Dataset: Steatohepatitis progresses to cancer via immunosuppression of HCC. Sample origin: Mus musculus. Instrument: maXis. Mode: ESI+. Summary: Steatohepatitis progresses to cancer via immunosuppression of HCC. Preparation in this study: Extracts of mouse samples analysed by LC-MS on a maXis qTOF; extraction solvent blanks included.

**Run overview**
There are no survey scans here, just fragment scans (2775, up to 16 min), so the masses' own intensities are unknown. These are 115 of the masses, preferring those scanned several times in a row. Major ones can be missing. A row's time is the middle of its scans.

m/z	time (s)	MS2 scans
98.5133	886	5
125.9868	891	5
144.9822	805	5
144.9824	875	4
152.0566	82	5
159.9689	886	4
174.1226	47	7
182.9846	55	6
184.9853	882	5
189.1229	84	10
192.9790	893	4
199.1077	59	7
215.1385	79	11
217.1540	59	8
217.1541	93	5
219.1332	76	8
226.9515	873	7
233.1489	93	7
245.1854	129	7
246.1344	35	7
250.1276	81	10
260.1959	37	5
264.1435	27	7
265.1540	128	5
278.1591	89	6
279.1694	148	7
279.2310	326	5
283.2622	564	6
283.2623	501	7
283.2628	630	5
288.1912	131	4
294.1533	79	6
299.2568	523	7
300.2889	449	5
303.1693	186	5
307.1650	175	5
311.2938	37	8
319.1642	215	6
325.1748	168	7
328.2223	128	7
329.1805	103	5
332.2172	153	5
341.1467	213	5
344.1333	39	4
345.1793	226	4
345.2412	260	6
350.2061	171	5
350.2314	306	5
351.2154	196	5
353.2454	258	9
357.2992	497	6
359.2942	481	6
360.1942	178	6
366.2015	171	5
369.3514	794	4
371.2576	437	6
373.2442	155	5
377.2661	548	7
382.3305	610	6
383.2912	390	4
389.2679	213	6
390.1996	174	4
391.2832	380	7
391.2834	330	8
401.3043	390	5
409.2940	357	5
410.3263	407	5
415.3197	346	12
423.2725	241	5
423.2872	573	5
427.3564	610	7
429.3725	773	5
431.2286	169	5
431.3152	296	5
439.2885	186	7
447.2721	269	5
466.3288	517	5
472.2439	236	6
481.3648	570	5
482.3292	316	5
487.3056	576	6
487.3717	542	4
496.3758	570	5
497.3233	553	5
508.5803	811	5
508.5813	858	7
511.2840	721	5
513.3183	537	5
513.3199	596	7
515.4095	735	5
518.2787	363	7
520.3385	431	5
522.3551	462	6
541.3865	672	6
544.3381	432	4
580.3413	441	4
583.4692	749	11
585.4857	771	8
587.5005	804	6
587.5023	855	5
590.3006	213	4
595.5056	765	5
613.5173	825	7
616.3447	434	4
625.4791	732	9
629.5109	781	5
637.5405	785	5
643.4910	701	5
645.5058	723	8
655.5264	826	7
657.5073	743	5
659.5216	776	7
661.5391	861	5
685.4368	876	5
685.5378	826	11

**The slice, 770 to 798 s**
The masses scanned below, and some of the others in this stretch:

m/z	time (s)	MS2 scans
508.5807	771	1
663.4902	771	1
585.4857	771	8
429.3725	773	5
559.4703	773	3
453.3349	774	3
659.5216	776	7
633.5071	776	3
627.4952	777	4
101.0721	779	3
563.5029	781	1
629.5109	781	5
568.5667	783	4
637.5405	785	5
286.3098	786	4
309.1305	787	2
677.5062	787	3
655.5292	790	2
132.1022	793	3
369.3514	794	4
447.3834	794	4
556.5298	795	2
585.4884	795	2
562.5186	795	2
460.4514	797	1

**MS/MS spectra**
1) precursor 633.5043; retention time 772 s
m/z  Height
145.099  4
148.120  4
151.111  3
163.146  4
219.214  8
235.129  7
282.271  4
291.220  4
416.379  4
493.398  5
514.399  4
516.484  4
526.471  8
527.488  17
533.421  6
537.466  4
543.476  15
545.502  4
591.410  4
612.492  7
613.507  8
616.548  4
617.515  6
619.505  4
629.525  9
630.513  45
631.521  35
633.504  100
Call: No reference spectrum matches. No formula scored well.

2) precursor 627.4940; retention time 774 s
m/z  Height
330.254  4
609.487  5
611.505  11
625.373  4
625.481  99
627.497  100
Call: Tentative composition C40H67O5+. This scan alone may not settle the call.

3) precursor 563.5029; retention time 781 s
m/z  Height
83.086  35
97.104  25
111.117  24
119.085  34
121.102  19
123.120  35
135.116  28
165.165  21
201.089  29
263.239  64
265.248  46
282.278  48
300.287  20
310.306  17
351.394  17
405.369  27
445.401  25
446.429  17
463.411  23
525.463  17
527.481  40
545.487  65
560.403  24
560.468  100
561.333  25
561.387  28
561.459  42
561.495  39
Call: Tentative composition C36H67O4+.

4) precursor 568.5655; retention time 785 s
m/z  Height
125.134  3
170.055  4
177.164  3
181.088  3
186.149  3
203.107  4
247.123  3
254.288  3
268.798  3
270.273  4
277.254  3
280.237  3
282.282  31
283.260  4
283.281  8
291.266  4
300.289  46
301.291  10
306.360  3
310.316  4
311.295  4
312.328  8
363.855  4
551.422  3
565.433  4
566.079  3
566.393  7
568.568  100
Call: The ion is C36H74NO3+.

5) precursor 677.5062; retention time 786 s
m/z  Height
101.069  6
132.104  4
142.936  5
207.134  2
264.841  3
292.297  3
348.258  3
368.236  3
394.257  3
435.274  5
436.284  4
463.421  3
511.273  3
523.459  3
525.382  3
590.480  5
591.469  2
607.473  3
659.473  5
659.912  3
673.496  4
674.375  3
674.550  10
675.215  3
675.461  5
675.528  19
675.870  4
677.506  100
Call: The ion is C37H70N2NaO7+. This scan alone may not settle the call.

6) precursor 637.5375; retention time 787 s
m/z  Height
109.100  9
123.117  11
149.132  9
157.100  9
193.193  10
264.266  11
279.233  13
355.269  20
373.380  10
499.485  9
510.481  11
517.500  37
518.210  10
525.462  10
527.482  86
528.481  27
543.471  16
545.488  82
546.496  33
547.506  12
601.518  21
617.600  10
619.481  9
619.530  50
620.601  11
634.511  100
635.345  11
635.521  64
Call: Tentative composition C39H73O6+.

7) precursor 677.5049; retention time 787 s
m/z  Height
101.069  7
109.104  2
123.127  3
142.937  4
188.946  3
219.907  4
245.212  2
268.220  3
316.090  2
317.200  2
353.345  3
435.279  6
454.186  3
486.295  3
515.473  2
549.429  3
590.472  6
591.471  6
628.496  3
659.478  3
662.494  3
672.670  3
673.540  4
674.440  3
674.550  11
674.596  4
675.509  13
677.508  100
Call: The ion is C37H70N2NaO7+. This scan alone may not settle the call.

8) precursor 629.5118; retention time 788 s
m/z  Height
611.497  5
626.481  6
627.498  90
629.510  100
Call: Tentative composition C38H70NaO5+. Another ion of the same compound would help confirm this.

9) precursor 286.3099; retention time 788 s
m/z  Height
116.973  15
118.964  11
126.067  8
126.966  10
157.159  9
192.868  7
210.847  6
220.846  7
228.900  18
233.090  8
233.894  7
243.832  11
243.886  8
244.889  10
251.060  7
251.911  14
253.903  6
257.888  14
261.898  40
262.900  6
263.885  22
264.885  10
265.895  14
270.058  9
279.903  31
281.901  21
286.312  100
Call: Tentative composition C18H40NO+. Some main peaks are unassigned, so the spectrum may be mixed.

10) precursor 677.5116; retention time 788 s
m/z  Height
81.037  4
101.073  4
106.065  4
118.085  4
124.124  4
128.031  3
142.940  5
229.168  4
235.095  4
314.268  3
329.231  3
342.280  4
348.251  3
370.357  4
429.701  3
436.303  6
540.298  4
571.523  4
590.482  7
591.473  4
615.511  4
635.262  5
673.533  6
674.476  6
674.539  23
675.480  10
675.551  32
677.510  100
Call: Tentative composition C42H70NaO5+. Another ion of the same compound would help confirm this.

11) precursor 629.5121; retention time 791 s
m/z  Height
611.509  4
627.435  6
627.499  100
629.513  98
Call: Tentative composition C38H70NaO5+.

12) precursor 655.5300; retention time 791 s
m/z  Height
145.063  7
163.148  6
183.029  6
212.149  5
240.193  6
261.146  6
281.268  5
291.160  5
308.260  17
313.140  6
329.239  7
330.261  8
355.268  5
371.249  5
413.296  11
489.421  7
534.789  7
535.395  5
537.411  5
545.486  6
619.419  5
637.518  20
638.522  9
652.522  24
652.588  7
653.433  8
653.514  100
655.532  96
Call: Tentative composition C42H71O5+. This scan alone may not settle the call.

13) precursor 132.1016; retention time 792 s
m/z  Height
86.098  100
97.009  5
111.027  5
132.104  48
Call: The ion is C6H14NO2+. This scan alone may not settle the call.

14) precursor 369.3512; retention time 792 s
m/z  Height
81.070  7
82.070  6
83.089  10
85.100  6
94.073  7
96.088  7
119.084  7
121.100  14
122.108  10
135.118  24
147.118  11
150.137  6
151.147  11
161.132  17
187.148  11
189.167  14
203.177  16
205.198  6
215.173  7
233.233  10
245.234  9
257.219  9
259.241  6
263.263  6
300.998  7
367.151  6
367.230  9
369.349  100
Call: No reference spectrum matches. No formula scored well. By mass alone: 161.132 C12H17+, 147.118 C11H15+, 81.070 C6H9+.

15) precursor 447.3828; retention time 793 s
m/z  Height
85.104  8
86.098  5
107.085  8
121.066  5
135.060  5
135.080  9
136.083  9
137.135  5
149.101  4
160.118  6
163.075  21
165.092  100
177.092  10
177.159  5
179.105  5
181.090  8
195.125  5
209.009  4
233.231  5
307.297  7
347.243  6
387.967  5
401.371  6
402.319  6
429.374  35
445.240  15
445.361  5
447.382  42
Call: Ion C29H51O3+, likely [M+H]+ of C29H50O3; structure open. Class: Prenol lipids.
Candidates for C29H50O3 [M+H]+, with the chance of each:
0.19 Cc1c(O)c(C)c2c(c1CO)OC(C)(CCCC(C)CCCC(C)CCCC(C)C)CC2
0.11 Cc1c(C)c2c(c(C)c1O)CCC(C)(CCCC(C)CC(O)CC(C)CCCC(C)C)O2
0.10 Tocopherylquinone, CC1=C(C)C(=O)C(CCC(C)(O)CCCC(C)CCCC(C)CCCC(C)C)=C(C)C1=O
0.04 Cc1c(C)c2c(c(C)c1O)CCC(C)(CCCC(C)CCCC(C)CCC(O)C(C)C)O2
0.03 Cc1c(C)c2c(c(C)c1O)CCC(C)(CCCC(C)CCCC(C)CCCC(C)(C)O)O2
0.53 something else
Annotated peaks:
447.382 precursor
429.374 C29H49O2+
177.092 C11H13O2+
165.092 C10H13O2+
163.075 C10H11O2+
135.080 C9H11O+
107.085 C8H11+

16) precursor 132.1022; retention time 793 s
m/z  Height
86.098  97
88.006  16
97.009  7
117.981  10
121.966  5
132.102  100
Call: The ion is C6H14NO2+. This scan alone may not settle the call.

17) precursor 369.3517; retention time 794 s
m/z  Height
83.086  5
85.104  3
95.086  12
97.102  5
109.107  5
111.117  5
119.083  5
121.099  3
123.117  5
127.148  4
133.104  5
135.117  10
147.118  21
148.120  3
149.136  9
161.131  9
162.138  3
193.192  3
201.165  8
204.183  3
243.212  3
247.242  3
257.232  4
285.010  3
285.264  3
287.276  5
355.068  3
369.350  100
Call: The ion is C27H45+.

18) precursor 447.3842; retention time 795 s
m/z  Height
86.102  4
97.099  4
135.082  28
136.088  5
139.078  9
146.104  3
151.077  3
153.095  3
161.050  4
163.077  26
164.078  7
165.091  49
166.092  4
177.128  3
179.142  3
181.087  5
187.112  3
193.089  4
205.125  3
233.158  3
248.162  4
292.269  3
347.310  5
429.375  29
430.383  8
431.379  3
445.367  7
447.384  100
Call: The ion is C29H51O3+. This scan alone may not settle the call.
Candidates for C29H50O3 [M+H]+, with the chance of each:
0.29 Tocopherylquinone, CC1=C(C)C(=O)C(CCC(C)(O)CCCC(C)CCCC(C)CCCC(C)C)=C(C)C1=O
0.06 Cc1c(O)c(C)c2c(c1CO)OC(C)(CCCC(C)CCCC(C)CCCC(C)C)CC2
0.04 13-hydroxy-alpha-tocopherol, Cc1c(C)c2c(c(C)c1O)CCC(C)(CCCC(C)CCCC(C)CCCC(C)CO)O2
0.04 Cc1c(C)c2c(c(C)c1O)CCC(C)(CCCC(C)CC(O)CC(C)CCCC(C)C)O2
0.03 Cc1c(C)c2c(c(C)c1O)CCC(C)(CCCC(C)CCCC(C)CCC(O)C(C)C)O2
0.54 something else
Annotated peaks:
447.384 precursor
430.383 C29H50O2+•
429.375 C29H49O2+
187.112 C13H15O+
181.087 C10H13O3+
179.142 C12H19O+
177.128 C12H17O+
165.091 C10H13O2+

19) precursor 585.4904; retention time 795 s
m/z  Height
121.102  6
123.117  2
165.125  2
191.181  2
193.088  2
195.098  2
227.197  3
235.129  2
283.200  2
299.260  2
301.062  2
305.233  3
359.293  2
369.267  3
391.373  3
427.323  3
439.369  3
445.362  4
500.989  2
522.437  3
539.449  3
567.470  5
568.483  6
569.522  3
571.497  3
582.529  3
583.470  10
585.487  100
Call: The ion is C38H65O4+. This scan alone may not settle the call.

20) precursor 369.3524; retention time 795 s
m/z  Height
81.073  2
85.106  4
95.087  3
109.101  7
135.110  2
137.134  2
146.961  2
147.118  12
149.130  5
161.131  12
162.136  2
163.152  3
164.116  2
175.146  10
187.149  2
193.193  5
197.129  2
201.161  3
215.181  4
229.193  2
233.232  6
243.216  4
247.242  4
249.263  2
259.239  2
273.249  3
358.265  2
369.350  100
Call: Tentative composition C27H45+.

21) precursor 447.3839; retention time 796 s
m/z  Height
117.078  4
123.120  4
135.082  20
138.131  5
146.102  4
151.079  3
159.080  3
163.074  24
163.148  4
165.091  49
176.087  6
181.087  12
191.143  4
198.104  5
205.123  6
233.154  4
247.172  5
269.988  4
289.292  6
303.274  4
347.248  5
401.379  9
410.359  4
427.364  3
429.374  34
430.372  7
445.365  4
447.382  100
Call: Tentative composition C29H51O3+. Class: Prenol lipids.
Annotated peaks:
447.382 precursor
429.374 C29H49O2+
401.379 C28H49O+
233.154 C15H21O2+
205.123 C13H17O2+
191.143 C13H19O+
181.087 C10H13O3+
165.091 C10H13O2+
163.148 C12H19+
159.080 C11H11O+

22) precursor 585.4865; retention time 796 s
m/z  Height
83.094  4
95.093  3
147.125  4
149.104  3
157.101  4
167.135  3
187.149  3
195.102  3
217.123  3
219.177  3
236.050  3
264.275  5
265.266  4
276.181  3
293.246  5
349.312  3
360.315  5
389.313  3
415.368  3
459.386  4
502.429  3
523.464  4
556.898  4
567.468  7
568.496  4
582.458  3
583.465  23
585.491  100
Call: Tentative composition C38H65O4+.

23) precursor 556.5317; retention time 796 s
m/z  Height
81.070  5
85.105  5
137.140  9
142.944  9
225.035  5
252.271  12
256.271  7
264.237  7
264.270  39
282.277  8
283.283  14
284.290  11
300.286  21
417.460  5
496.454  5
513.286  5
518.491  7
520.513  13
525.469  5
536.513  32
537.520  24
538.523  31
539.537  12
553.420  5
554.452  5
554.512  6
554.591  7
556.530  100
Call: The ion is C34H70NO4+. This scan alone may not settle the call.

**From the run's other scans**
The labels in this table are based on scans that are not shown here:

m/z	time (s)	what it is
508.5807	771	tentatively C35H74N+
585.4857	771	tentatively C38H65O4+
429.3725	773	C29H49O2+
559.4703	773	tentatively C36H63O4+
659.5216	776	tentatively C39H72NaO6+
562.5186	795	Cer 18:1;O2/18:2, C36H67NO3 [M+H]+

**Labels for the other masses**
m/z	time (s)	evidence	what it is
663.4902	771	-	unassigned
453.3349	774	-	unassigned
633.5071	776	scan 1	unassigned
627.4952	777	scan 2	tentatively C40H67O5+
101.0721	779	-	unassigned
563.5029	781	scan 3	tentatively C36H67O4+
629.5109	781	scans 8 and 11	tentatively C38H70NaO5+
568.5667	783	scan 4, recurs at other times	probably C36H74NO3+ (perhaps background, or a peak's tail)
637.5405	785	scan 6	tentatively C39H73O6+
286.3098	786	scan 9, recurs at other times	tentatively C18H40NO+ (the spectrum may be mixed) (perhaps background, or a peak's tail)
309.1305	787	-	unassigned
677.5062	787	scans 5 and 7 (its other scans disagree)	probably C37H70N2NaO7+
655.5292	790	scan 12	tentatively C42H71O5+
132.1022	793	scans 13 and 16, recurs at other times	probably C6H14NO2+ (perhaps background, or a peak's tail)
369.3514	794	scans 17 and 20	probably C27H45+
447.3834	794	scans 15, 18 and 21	probably C29H50O3 [M+H]+
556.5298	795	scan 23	probably C34H70NO4+
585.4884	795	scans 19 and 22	probably C38H65O4+
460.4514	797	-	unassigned